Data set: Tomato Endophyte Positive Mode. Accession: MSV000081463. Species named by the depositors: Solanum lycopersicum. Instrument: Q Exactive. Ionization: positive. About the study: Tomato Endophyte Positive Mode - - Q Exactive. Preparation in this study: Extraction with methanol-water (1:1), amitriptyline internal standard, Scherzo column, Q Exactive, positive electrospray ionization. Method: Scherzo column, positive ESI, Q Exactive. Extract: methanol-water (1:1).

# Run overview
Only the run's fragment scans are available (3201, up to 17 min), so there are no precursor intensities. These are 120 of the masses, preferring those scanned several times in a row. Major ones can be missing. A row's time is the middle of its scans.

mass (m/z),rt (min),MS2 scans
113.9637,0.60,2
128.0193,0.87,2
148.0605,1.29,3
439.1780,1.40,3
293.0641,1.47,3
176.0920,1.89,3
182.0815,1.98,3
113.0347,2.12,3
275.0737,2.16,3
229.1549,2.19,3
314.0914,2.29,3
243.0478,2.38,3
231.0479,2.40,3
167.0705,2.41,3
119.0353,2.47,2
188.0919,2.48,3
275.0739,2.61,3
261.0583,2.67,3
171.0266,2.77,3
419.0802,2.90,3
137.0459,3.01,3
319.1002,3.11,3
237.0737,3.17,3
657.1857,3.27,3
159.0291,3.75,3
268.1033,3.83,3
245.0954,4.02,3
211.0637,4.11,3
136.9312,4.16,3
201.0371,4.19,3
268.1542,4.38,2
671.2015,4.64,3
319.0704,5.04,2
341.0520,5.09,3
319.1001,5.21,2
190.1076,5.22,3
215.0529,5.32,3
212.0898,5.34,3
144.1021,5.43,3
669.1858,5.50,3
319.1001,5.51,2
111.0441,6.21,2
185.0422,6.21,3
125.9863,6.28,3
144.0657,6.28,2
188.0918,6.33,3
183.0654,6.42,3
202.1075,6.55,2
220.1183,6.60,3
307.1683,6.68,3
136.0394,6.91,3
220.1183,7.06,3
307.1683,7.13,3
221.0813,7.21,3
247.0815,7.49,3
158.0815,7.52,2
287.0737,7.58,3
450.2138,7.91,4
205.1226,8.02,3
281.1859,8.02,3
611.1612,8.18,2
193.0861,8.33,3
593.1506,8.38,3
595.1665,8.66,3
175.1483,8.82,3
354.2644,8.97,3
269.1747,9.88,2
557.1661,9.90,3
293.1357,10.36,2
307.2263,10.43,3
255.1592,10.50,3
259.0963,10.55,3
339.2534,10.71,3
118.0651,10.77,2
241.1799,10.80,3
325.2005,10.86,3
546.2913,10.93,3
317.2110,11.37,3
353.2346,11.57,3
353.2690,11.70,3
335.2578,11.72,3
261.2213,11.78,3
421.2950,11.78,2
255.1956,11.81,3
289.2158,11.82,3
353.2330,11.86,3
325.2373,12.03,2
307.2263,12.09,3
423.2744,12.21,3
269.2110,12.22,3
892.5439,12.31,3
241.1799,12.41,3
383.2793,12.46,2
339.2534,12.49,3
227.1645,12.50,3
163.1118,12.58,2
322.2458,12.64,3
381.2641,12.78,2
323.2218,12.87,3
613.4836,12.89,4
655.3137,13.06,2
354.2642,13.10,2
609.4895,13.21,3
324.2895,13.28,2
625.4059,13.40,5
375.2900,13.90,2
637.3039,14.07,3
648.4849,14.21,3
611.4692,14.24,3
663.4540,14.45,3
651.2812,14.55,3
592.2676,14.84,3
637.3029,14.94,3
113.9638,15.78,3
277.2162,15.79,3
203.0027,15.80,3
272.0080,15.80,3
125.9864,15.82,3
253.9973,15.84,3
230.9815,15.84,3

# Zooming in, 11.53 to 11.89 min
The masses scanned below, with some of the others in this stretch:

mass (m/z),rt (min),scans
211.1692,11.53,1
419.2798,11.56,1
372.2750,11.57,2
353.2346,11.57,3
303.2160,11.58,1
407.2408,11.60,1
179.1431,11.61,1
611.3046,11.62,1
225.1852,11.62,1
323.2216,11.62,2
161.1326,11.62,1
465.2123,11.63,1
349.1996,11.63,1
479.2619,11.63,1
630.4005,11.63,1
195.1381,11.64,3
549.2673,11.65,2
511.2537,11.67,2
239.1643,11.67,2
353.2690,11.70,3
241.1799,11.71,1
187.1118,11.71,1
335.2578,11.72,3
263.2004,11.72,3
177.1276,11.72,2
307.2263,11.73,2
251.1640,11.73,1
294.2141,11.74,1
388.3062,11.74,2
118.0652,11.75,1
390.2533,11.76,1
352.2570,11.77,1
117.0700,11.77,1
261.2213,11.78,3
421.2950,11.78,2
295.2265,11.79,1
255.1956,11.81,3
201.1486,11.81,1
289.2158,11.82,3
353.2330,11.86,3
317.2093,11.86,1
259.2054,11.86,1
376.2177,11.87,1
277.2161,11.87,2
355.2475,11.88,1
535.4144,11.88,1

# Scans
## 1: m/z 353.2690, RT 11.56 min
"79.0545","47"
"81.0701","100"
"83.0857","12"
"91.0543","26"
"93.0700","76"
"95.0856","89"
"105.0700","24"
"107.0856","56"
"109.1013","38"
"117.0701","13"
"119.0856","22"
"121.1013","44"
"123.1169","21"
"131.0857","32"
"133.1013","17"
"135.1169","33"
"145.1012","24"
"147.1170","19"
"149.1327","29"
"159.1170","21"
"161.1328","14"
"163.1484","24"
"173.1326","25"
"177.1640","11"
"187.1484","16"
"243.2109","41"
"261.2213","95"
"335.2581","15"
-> Tentatively the lipid MG 18:3 (C21H36O4, [M+H]+).
Assigned peaks:
79.0545 C6H7+
81.0701 C6H9+
83.0857 C6H11+
91.0543 C7H7+
93.0700 C7H9+
95.0856 C7H11+
105.0700 C8H9+
107.0856 C8H11+
109.1013 C8H13+
117.0701 C9H9+
119.0856 C9H11+
123.1169 C9H15+
131.0857 C10H11+
133.1013 C10H13+
135.1169 C10H15+
145.1012 C11H13+
147.1170 C11H15+
149.1327 C11H17+
159.1170 C12H15+
161.1328 C12H17+
163.1484 C12H19+
173.1326 C13H17+
177.1640 C13H21+
187.1484 C14H19+
243.2109 C18H27+
261.2213 C18H29O+ (C3H8O3 lost)
335.2581 C21H35O3+ (H2O lost)

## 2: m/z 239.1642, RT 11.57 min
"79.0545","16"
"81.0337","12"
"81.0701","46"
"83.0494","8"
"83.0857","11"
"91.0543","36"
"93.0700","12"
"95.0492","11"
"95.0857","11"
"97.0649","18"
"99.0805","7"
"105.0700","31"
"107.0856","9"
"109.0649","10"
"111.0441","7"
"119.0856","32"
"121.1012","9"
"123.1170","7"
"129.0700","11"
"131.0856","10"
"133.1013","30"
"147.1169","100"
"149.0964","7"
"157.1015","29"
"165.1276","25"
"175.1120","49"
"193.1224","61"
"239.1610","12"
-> The ion is C14H23O3+. Class: Fatty Acyls.
Assigned peaks:
79.0545 C6H7+
81.0337 C5H5O+
81.0701 C6H9+
83.0494 C5H7O+
83.0857 C6H11+
91.0543 C7H7+
93.0700 C7H9+
95.0492 C6H7O+
95.0857 C7H11+
97.0649 C6H9O+
99.0805 C6H11O+
105.0700 C8H9+
107.0856 C8H11+
109.0649 C7H9O+
111.0441 C6H7O2+
119.0856 C9H11+
123.1170 C9H15+
129.0700 C10H9+
131.0856 C10H11+
133.1013 C10H13+
147.1169 C11H15+ (C3H8O3 lost)
149.0964 C10H13O+ (C4H10O2 lost)
157.1015 C12H13+
165.1276 C11H17O+ (C3H6O2 lost)
175.1120 C12H15O+
193.1224 C12H17O2+ (C2H6O lost)

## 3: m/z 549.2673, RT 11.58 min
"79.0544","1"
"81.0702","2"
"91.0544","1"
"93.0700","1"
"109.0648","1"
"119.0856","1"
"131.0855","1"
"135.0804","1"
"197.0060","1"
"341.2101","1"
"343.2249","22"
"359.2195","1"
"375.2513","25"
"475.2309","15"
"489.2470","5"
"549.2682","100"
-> C27H42NaO10+; most likely C27H42O10 as [M+Na]+. No structure assigned.
Assigned peaks:
81.0702 C6H9+
109.0648 C7H9O+
135.0804 C9H11O+
197.0060 C6H6NaO6+
343.2249 C20H32NaO3+
359.2195 C20H32NaO4+
375.2513 C21H36NaO4+
475.2309 C24H36NaO8+ (C3H6O2 lost)
489.2470 C25H38NaO8+ (C2H4O2 lost)
549.2682 precursor

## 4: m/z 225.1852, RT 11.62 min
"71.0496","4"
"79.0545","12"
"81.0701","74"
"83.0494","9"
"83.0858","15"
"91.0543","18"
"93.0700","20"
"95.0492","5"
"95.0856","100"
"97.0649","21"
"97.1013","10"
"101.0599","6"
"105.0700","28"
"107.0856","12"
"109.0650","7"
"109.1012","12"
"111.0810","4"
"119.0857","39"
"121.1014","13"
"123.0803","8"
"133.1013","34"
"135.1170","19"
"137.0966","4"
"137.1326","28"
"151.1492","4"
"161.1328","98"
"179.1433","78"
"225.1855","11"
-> The ion is C14H25O2+.
Assigned peaks:
71.0496 C4H7O+
79.0545 C6H7+
81.0701 C6H9+
83.0494 C5H7O+
83.0858 C6H11+
91.0543 C7H7+
93.0700 C7H9+
95.0492 C6H7O+
95.0856 C7H11+
97.0649 C6H9O+
97.1013 C7H13+
101.0599 C5H9O2+
105.0700 C8H9+
107.0856 C8H11+
109.0650 C7H9O+
109.1012 C8H13+
111.0810 C7H11O+
119.0857 C9H11+
123.0803 C8H11O+
135.1170 C10H15+ (C4H10O2 lost)
137.0966 C9H13O+ (C5H12O lost)
137.1326 C10H17+ (C4H8O2 lost)
151.1492 C11H19+ (C3H6O2 lost)
161.1328 C12H17+
179.1433 C12H19O+ (C2H6O lost)
225.1855 precursor

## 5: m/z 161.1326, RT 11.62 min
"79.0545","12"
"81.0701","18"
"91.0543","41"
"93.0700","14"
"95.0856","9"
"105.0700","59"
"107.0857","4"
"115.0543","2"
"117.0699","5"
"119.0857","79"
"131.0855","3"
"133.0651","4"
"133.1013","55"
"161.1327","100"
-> The ion is C12H17+. May be an in-source fragment.
Assigned peaks:
79.0545 C6H7+ (C6H10 lost)
81.0701 C6H9+ (C6H8 lost)
91.0543 C7H7+ (C5H10 lost)
93.0700 C7H9+ (C5H8 lost)
95.0856 C7H11+ (C5H6 lost)
105.0700 C8H9+ (C4H8 lost)
107.0857 C8H11+ (C4H6 lost)
117.0699 C9H9+ (C3H8 lost)
119.0857 C9H11+ (C3H6 lost)
133.1013 C10H13+ (C2H4 lost)
161.1327 precursor

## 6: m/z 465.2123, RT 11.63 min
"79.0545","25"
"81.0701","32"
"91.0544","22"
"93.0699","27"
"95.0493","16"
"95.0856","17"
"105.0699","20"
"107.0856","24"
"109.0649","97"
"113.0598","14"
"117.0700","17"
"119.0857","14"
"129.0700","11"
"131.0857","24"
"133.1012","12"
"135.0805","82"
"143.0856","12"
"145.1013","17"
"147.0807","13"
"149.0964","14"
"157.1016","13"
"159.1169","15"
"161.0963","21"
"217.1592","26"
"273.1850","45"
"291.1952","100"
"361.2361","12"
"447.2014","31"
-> The ion is C24H33O9+.
Assigned peaks:
79.0545 C6H7+
81.0701 C6H9+
91.0544 C7H7+
93.0699 C7H9+
95.0493 C6H7O+
95.0856 C7H11+
105.0699 C8H9+
107.0856 C8H11+
109.0649 C7H9O+
113.0598 C6H9O2+
117.0700 C9H9+
119.0857 C9H11+
129.0700 C10H9+
131.0857 C10H11+
133.1012 C10H13+
135.0805 C9H11O+
143.0856 C11H11+
145.1013 C11H13+
147.0807 C10H11O+
149.0964 C10H13O+
157.1016 C12H13+
159.1169 C12H15+
161.0963 C11H13O+
217.1592 C15H21O+
273.1850 C18H25O2+
291.1952 C18H27O3+
447.2014 C24H31O8+ (H2O lost)

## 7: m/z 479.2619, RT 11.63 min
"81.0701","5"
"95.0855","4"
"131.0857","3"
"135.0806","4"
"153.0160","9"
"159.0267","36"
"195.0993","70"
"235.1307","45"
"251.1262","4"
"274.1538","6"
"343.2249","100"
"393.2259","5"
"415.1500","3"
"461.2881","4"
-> Tentative composition C24H40NaO8+.
Assigned peaks:
81.0701 C6H9+
95.0855 C7H11+
153.0160 C5H6NaO4+
159.0267 C4H8NaO5+
195.0993 C9H16NaO3+
235.1307 C12H20NaO3+
343.2249 C20H32NaO3+

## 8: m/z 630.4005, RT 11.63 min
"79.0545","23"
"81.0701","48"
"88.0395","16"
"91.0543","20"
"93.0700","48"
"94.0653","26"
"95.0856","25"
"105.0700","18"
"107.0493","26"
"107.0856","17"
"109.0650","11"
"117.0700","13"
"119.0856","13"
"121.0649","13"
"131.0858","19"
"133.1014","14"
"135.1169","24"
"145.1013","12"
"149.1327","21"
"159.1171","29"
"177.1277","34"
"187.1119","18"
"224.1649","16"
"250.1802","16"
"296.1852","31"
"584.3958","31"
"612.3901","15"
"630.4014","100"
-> Tentative composition C36H56NO8+.
Assigned peaks:
79.0545 C6H7+
81.0701 C6H9+
88.0395 C3H6NO2+
91.0543 C7H7+
93.0700 C7H9+
94.0653 C6H8N+
95.0856 C7H11+
105.0700 C8H9+
107.0493 C7H7O+
107.0856 C8H11+
109.0650 C7H9O+
117.0700 C9H9+
119.0856 C9H11+
121.0649 C8H9O+
131.0858 C10H11+
133.1014 C10H13+
135.1169 C10H15+
145.1013 C11H13+
149.1327 C11H17+
159.1171 C12H15+
177.1277 C12H17O+
187.1119 C13H15O+
224.1649 C13H22NO2+
250.1802 C15H24NO2+
296.1852 C16H26NO4+
584.3958 C35H54NO6+ (CH2O2 lost)
612.3901 C36H54NO7+ (H2O lost)
630.4014 precursor

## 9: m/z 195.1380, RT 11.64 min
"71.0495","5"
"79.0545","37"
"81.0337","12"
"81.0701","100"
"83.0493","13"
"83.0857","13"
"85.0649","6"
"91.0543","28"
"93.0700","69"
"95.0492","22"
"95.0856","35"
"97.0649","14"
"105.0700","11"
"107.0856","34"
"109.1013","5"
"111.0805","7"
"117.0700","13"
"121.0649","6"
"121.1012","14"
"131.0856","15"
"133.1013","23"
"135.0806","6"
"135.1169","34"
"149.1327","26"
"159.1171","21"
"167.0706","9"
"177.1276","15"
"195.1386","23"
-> The ion is C12H19O2+. May be an in-source fragment.
Assigned peaks:
71.0495 C4H7O+
79.0545 C6H7+
81.0337 C5H5O+
81.0701 C6H9+
83.0493 C5H7O+
83.0857 C6H11+
85.0649 C5H9O+
91.0543 C7H7+
93.0700 C7H9+
95.0492 C6H7O+
95.0856 C7H11+
97.0649 C6H9O+ (C6H10O lost)
105.0700 C8H9+ (C4H10O2 lost)
107.0856 C8H11+ (C4H8O2 lost)
109.1013 C8H13+ (C4H6O2 lost)
111.0805 C7H11O+ (C5H8O lost)
117.0700 C9H9+
121.0649 C8H9O+ (C4H10O lost)
131.0856 C10H11+
133.1013 C10H13+ (C2H6O2 lost)
135.0806 C9H11O+ (C3H8O lost)
135.1169 C10H15+ (C2H4O2 lost)
149.1327 C11H17+ (CH2O2 lost)
159.1171 C12H15+ (2 H2O lost)
177.1276 C12H17O+ (H2O lost)
195.1386 precursor

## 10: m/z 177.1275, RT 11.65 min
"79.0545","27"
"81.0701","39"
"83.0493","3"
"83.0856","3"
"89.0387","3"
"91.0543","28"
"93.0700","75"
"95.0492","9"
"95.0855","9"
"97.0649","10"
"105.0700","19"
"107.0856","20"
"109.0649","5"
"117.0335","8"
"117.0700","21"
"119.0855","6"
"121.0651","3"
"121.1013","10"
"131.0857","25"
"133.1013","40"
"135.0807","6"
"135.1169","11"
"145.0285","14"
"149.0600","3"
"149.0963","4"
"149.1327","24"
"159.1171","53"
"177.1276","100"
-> The ion is C12H17O+.
Assigned peaks:
79.0545 C6H7+ (C6H10O lost)
81.0701 C6H9+ (C6H8O lost)
83.0493 C5H7O+ (C7H10 lost)
83.0856 C6H11+ (C6H6O lost)
91.0543 C7H7+ (C5H10O lost)
93.0700 C7H9+ (C5H8O lost)
95.0492 C6H7O+ (C6H10 lost)
95.0855 C7H11+ (C5H6O lost)
97.0649 C6H9O+ (C6H8 lost)
105.0700 C8H9+ (C4H8O lost)
107.0856 C8H11+ (C4H6O lost)
109.0649 C7H9O+ (C5H8 lost)
117.0700 C9H9+ (C3H8O lost)
119.0855 C9H11+ (C3H6O lost)
121.0651 C8H9O+ (C4H8 lost)
131.0857 C10H11+ (C2H6O lost)
133.1013 C10H13+ (C2H4O lost)
135.0807 C9H11O+ (C3H6 lost)
135.1169 C10H15+ (C2H2O lost)
149.0963 C10H13O+ (C2H4 lost)
149.1327 C11H17+ (CO lost)
159.1171 C12H15+ (H2O lost)
177.1276 precursor

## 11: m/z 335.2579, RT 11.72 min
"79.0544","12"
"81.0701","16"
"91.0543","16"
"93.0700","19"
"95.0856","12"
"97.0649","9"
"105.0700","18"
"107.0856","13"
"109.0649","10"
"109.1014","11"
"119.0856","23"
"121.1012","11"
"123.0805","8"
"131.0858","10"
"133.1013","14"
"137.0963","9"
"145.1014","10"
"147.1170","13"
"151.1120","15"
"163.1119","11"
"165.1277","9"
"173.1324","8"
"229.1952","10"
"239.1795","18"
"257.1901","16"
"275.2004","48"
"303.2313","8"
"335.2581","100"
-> Comes out with scan 1, and together they fit one molecule, C21H36O4, as [M+H]+ there and [M+H-H2O]+ here. That would make the ion C21H35O3+.
Assigned peaks:
79.0544 C6H7+
81.0701 C6H9+
91.0543 C7H7+
93.0700 C7H9+
95.0856 C7H11+
97.0649 C6H9O+
105.0700 C8H9+
107.0856 C8H11+
109.0649 C7H9O+
109.1014 C8H13+
119.0856 C9H11+
123.0805 C8H11O+
131.0858 C10H11+
133.1013 C10H13+
137.0963 C9H13O+
145.1014 C11H13+
147.1170 C11H15+
151.1120 C10H15O+
163.1119 C11H15O+
165.1277 C11H17O+
173.1324 C13H17+
229.1952 C17H25+
239.1795 C18H23+
257.1901 C18H25O+
275.2004 C18H27O2+ (C3H8O lost)
335.2581 precursor

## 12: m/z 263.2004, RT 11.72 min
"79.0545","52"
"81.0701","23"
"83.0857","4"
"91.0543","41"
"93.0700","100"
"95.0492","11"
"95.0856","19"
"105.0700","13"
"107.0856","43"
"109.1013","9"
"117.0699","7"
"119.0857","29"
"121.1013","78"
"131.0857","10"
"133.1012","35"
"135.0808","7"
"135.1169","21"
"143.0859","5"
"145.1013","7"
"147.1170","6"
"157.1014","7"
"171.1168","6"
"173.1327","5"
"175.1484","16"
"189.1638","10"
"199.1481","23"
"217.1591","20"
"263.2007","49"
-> The ion is C17H27O2+.
Assigned peaks:
79.0545 C6H7+
81.0701 C6H9+
91.0543 C7H7+
93.0700 C7H9+
95.0492 C6H7O+
95.0856 C7H11+
105.0700 C8H9+
107.0856 C8H11+
109.1013 C8H13+
117.0699 C9H9+
119.0857 C9H11+
131.0857 C10H11+
133.1012 C10H13+
135.0808 C9H11O+
135.1169 C10H15+
143.0859 C11H11+
145.1013 C11H13+
147.1170 C11H15+
173.1327 C13H17+ (C4H10O2 lost)
175.1484 C13H19+ (C4H8O2 lost)
189.1638 C14H21+ (C3H6O2 lost)
199.1481 C15H19+
217.1591 C15H21O+ (C2H6O lost)
263.2007 precursor

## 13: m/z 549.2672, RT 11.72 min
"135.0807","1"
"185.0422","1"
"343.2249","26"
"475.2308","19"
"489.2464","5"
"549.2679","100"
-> C27H42NaO10+; most likely C27H42O10 as [M+Na]+. No structure assigned.
Assigned peaks:
343.2249 C20H32NaO3+
475.2308 C24H36NaO8+ (C3H6O2 lost)
489.2464 C25H38NaO8+ (C2H4O2 lost)
549.2679 precursor

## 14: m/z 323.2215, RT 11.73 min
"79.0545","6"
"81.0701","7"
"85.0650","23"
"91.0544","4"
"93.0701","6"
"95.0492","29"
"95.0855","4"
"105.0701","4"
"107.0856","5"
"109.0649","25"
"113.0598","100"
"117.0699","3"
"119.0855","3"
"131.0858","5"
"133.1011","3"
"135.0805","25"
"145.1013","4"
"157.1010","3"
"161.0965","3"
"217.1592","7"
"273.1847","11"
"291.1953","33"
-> The ion is C19H31O4+.
Assigned peaks:
79.0545 C6H7+
81.0701 C6H9+
85.0650 C5H9O+
91.0544 C7H7+
93.0701 C7H9+
95.0492 C6H7O+
95.0855 C7H11+
105.0701 C8H9+
107.0856 C8H11+
109.0649 C7H9O+
113.0598 C6H9O2+
131.0858 C10H11+
135.0805 C9H11O+
145.1013 C11H13+
217.1592 C15H21O+
273.1847 C18H25O2+
291.1953 C18H27O3+ (CH4O lost)

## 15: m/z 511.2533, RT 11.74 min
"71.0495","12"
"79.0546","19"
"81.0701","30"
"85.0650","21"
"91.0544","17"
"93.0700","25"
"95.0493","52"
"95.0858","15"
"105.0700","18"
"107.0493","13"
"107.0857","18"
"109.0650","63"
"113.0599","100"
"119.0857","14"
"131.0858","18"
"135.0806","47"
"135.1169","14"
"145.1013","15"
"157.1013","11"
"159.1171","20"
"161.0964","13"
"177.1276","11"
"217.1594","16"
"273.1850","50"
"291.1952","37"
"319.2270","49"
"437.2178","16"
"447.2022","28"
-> The ion is C26H39O10+.
Assigned peaks:
71.0495 C4H7O+
79.0546 C6H7+
81.0701 C6H9+
85.0650 C5H9O+
91.0544 C7H7+
93.0700 C7H9+
95.0493 C6H7O+
95.0858 C7H11+
105.0700 C8H9+
107.0493 C7H7O+
107.0857 C8H11+
109.0650 C7H9O+
113.0599 C6H9O2+
119.0857 C9H11+
131.0858 C10H11+
135.0806 C9H11O+
135.1169 C10H15+
145.1013 C11H13+
157.1013 C12H13+
159.1171 C12H15+
161.0964 C11H13O+
177.1276 C12H17O+
217.1594 C15H21O+
273.1850 C18H25O2+
291.1952 C18H27O3+
319.2270 C20H31O3+
437.2178 C23H33O8+ (C3H6O2 lost)
447.2022 C24H31O8+

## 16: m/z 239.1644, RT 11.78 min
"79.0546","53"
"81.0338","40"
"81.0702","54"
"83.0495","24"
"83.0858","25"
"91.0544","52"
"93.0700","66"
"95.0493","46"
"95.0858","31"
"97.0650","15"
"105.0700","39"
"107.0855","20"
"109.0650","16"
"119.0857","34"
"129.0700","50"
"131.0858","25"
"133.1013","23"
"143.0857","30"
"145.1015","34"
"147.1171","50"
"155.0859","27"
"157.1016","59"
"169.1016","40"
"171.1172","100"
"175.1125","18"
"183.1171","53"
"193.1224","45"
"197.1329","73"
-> The ion is C14H23O3+.
Assigned peaks:
79.0546 C6H7+
81.0338 C5H5O+
81.0702 C6H9+
83.0495 C5H7O+
83.0858 C6H11+
91.0544 C7H7+
93.0700 C7H9+
95.0493 C6H7O+
95.0858 C7H11+
97.0650 C6H9O+
105.0700 C8H9+
107.0855 C8H11+
109.0650 C7H9O+
119.0857 C9H11+
129.0700 C10H9+
131.0858 C10H11+
133.1013 C10H13+
143.0857 C11H11+
145.1015 C11H13+
147.1171 C11H15+ (C3H8O3 lost)
155.0859 C12H11+
157.1016 C12H13+
169.1016 C13H13+
171.1172 C13H15+
175.1125 C12H15O+
193.1224 C12H17O2+ (C2H6O lost)

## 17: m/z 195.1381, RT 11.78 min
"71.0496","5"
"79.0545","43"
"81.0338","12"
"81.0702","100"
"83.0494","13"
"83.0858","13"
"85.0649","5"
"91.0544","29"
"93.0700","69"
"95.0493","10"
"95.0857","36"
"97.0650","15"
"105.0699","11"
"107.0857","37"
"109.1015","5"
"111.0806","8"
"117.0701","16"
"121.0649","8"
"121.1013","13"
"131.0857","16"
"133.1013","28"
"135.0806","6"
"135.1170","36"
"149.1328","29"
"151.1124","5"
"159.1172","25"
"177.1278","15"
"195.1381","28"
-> The ion is C12H19O2+.
Assigned peaks:
71.0496 C4H7O+
79.0545 C6H7+
81.0338 C5H5O+
81.0702 C6H9+
83.0494 C5H7O+
83.0858 C6H11+
85.0649 C5H9O+
91.0544 C7H7+
93.0700 C7H9+
95.0493 C6H7O+
95.0857 C7H11+
97.0650 C6H9O+ (C6H10O lost)
105.0699 C8H9+ (C4H10O2 lost)
107.0857 C8H11+ (C4H8O2 lost)
109.1015 C8H13+ (C4H6O2 lost)
111.0806 C7H11O+ (C5H8O lost)
117.0701 C9H9+
121.0649 C8H9O+ (C4H10O lost)
131.0857 C10H11+
133.1013 C10H13+ (C2H6O2 lost)
135.0806 C9H11O+ (C3H8O lost)
135.1170 C10H15+ (C2H4O2 lost)
149.1328 C11H17+ (CH2O2 lost)
151.1124 C10H15O+ (C2H4O lost)
159.1172 C12H15+ (2 H2O lost)
177.1278 C12H17O+ (H2O lost)
195.1381 precursor

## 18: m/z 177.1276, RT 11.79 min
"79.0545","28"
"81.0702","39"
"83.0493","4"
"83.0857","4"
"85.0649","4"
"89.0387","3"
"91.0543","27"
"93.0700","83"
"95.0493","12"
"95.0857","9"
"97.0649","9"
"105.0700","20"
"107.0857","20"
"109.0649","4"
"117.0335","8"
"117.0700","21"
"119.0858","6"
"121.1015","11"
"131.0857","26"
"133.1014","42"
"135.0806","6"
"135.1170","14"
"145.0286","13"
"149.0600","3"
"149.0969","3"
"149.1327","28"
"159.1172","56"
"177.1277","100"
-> The ion is C12H17O+.
Assigned peaks:
79.0545 C6H7+ (C6H10O lost)
81.0702 C6H9+ (C6H8O lost)
83.0493 C5H7O+ (C7H10 lost)
83.0857 C6H11+ (C6H6O lost)
85.0649 C5H9O+ (C7H8 lost)
91.0543 C7H7+ (C5H10O lost)
93.0700 C7H9+ (C5H8O lost)
95.0493 C6H7O+ (C6H10 lost)
95.0857 C7H11+ (C5H6O lost)
97.0649 C6H9O+ (C6H8 lost)
105.0700 C8H9+ (C4H8O lost)
107.0857 C8H11+ (C4H6O lost)
109.0649 C7H9O+ (C5H8 lost)
117.0700 C9H9+ (C3H8O lost)
119.0858 C9H11+ (C3H6O lost)
131.0857 C10H11+ (C2H6O lost)
133.1014 C10H13+ (C2H4O lost)
135.0806 C9H11O+ (C3H6 lost)
135.1170 C10H15+ (C2H2O lost)
149.1327 C11H17+ (CO lost)
159.1172 C12H15+ (H2O lost)
177.1277 precursor

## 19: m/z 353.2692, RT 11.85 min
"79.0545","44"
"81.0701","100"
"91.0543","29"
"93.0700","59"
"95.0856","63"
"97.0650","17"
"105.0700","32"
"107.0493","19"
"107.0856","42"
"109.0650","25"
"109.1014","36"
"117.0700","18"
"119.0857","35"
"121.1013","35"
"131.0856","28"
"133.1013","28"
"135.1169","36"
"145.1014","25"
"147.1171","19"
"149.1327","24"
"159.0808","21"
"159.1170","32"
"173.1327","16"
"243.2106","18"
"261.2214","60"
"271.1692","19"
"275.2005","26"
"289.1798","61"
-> Tentatively the lipid MG 18:3 (C21H36O4, [M+H]+).
Assigned peaks:
79.0545 C6H7+
81.0701 C6H9+
91.0543 C7H7+
93.0700 C7H9+
95.0856 C7H11+
97.0650 C6H9O+
105.0700 C8H9+
107.0493 C7H7O+
107.0856 C8H11+
109.0650 C7H9O+
109.1014 C8H13+
117.0700 C9H9+
119.0857 C9H11+
131.0856 C10H11+
133.1013 C10H13+
135.1169 C10H15+
145.1014 C11H13+
147.1171 C11H15+
149.1327 C11H17+
159.0808 C11H11O+
159.1170 C12H15+
173.1327 C13H17+
243.2106 C18H27+
261.2214 C18H29O+ (C3H8O3 lost)
275.2005 C18H27O2+

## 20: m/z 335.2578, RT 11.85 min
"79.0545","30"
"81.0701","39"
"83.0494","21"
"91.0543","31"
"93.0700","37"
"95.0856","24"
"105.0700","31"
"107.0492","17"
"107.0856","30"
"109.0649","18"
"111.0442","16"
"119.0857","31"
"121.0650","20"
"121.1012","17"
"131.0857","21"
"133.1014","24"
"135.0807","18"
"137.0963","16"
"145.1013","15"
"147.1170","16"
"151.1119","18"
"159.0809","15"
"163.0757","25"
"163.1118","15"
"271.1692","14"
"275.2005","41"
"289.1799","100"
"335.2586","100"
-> This mass peaks at the same time as that of scan 1, and together they fit one molecule, C21H36O4, as [M+H]+ there and [M+H-H2O]+ here. So this ion is probably C21H35O3+.
Assigned peaks:
79.0545 C6H7+
81.0701 C6H9+
83.0494 C5H7O+
91.0543 C7H7+
93.0700 C7H9+
95.0856 C7H11+
105.0700 C8H9+
107.0492 C7H7O+
107.0856 C8H11+
109.0649 C7H9O+
111.0442 C6H7O2+
119.0857 C9H11+
121.0650 C8H9O+
131.0857 C10H11+
133.1014 C10H13+
135.0807 C9H11O+
137.0963 C9H13O+
145.1013 C11H13+
147.1170 C11H15+
151.1119 C10H15O+
159.0809 C11H11O+
163.0757 C10H11O2+
163.1118 C11H15O+
275.2005 C18H27O2+ (C3H8O lost)
335.2586 precursor

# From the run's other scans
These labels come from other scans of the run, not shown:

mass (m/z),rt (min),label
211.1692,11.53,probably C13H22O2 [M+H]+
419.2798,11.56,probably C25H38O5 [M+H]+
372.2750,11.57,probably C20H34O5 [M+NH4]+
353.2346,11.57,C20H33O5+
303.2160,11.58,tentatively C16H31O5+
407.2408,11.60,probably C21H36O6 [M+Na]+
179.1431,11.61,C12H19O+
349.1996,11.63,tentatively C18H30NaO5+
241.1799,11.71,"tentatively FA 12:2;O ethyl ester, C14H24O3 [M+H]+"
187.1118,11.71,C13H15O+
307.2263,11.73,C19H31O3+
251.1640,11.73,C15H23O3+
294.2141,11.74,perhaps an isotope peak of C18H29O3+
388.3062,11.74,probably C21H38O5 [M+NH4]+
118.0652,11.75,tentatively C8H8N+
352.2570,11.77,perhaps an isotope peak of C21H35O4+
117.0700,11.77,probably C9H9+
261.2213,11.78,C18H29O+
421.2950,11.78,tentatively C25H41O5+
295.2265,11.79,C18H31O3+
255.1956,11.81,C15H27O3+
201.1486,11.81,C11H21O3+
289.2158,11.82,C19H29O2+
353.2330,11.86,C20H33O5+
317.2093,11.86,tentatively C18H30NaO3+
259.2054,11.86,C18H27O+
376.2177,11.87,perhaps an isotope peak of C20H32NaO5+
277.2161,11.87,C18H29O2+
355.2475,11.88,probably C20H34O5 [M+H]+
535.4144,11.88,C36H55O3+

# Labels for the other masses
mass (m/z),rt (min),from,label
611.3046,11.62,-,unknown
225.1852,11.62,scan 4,C14H25O2+
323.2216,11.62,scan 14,C19H31O4+
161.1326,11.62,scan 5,C12H17+
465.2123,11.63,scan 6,C24H33O9+
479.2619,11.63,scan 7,tentatively C24H40NaO8+
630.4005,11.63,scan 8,tentatively C36H56NO8+
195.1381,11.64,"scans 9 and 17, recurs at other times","C12H19O2+ (perhaps background, or a peak's tail)"
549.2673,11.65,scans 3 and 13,probably C27H42O10 [M+Na]+
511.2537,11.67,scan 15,C26H39O10+
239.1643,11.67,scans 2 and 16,C14H23O3+
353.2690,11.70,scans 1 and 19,"tentatively MG 18:3, C21H36O4 [M+H]+"
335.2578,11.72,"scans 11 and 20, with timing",probably [M+H-H2O]+ of the molecule that gives 353.2690 (tentatively MG 18:3)
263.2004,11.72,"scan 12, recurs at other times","C17H27O2+ (perhaps background, or a peak's tail)"
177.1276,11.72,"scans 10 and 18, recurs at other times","C12H17O+ (perhaps background, or a peak's tail)"
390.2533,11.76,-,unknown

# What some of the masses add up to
- At 11.70 min, 2 masses probably come from one molecule, tentatively MG 18:3 (C21H36O4): 353.2690 [M+H]+ and 335.2578 [M+H-H2O]+.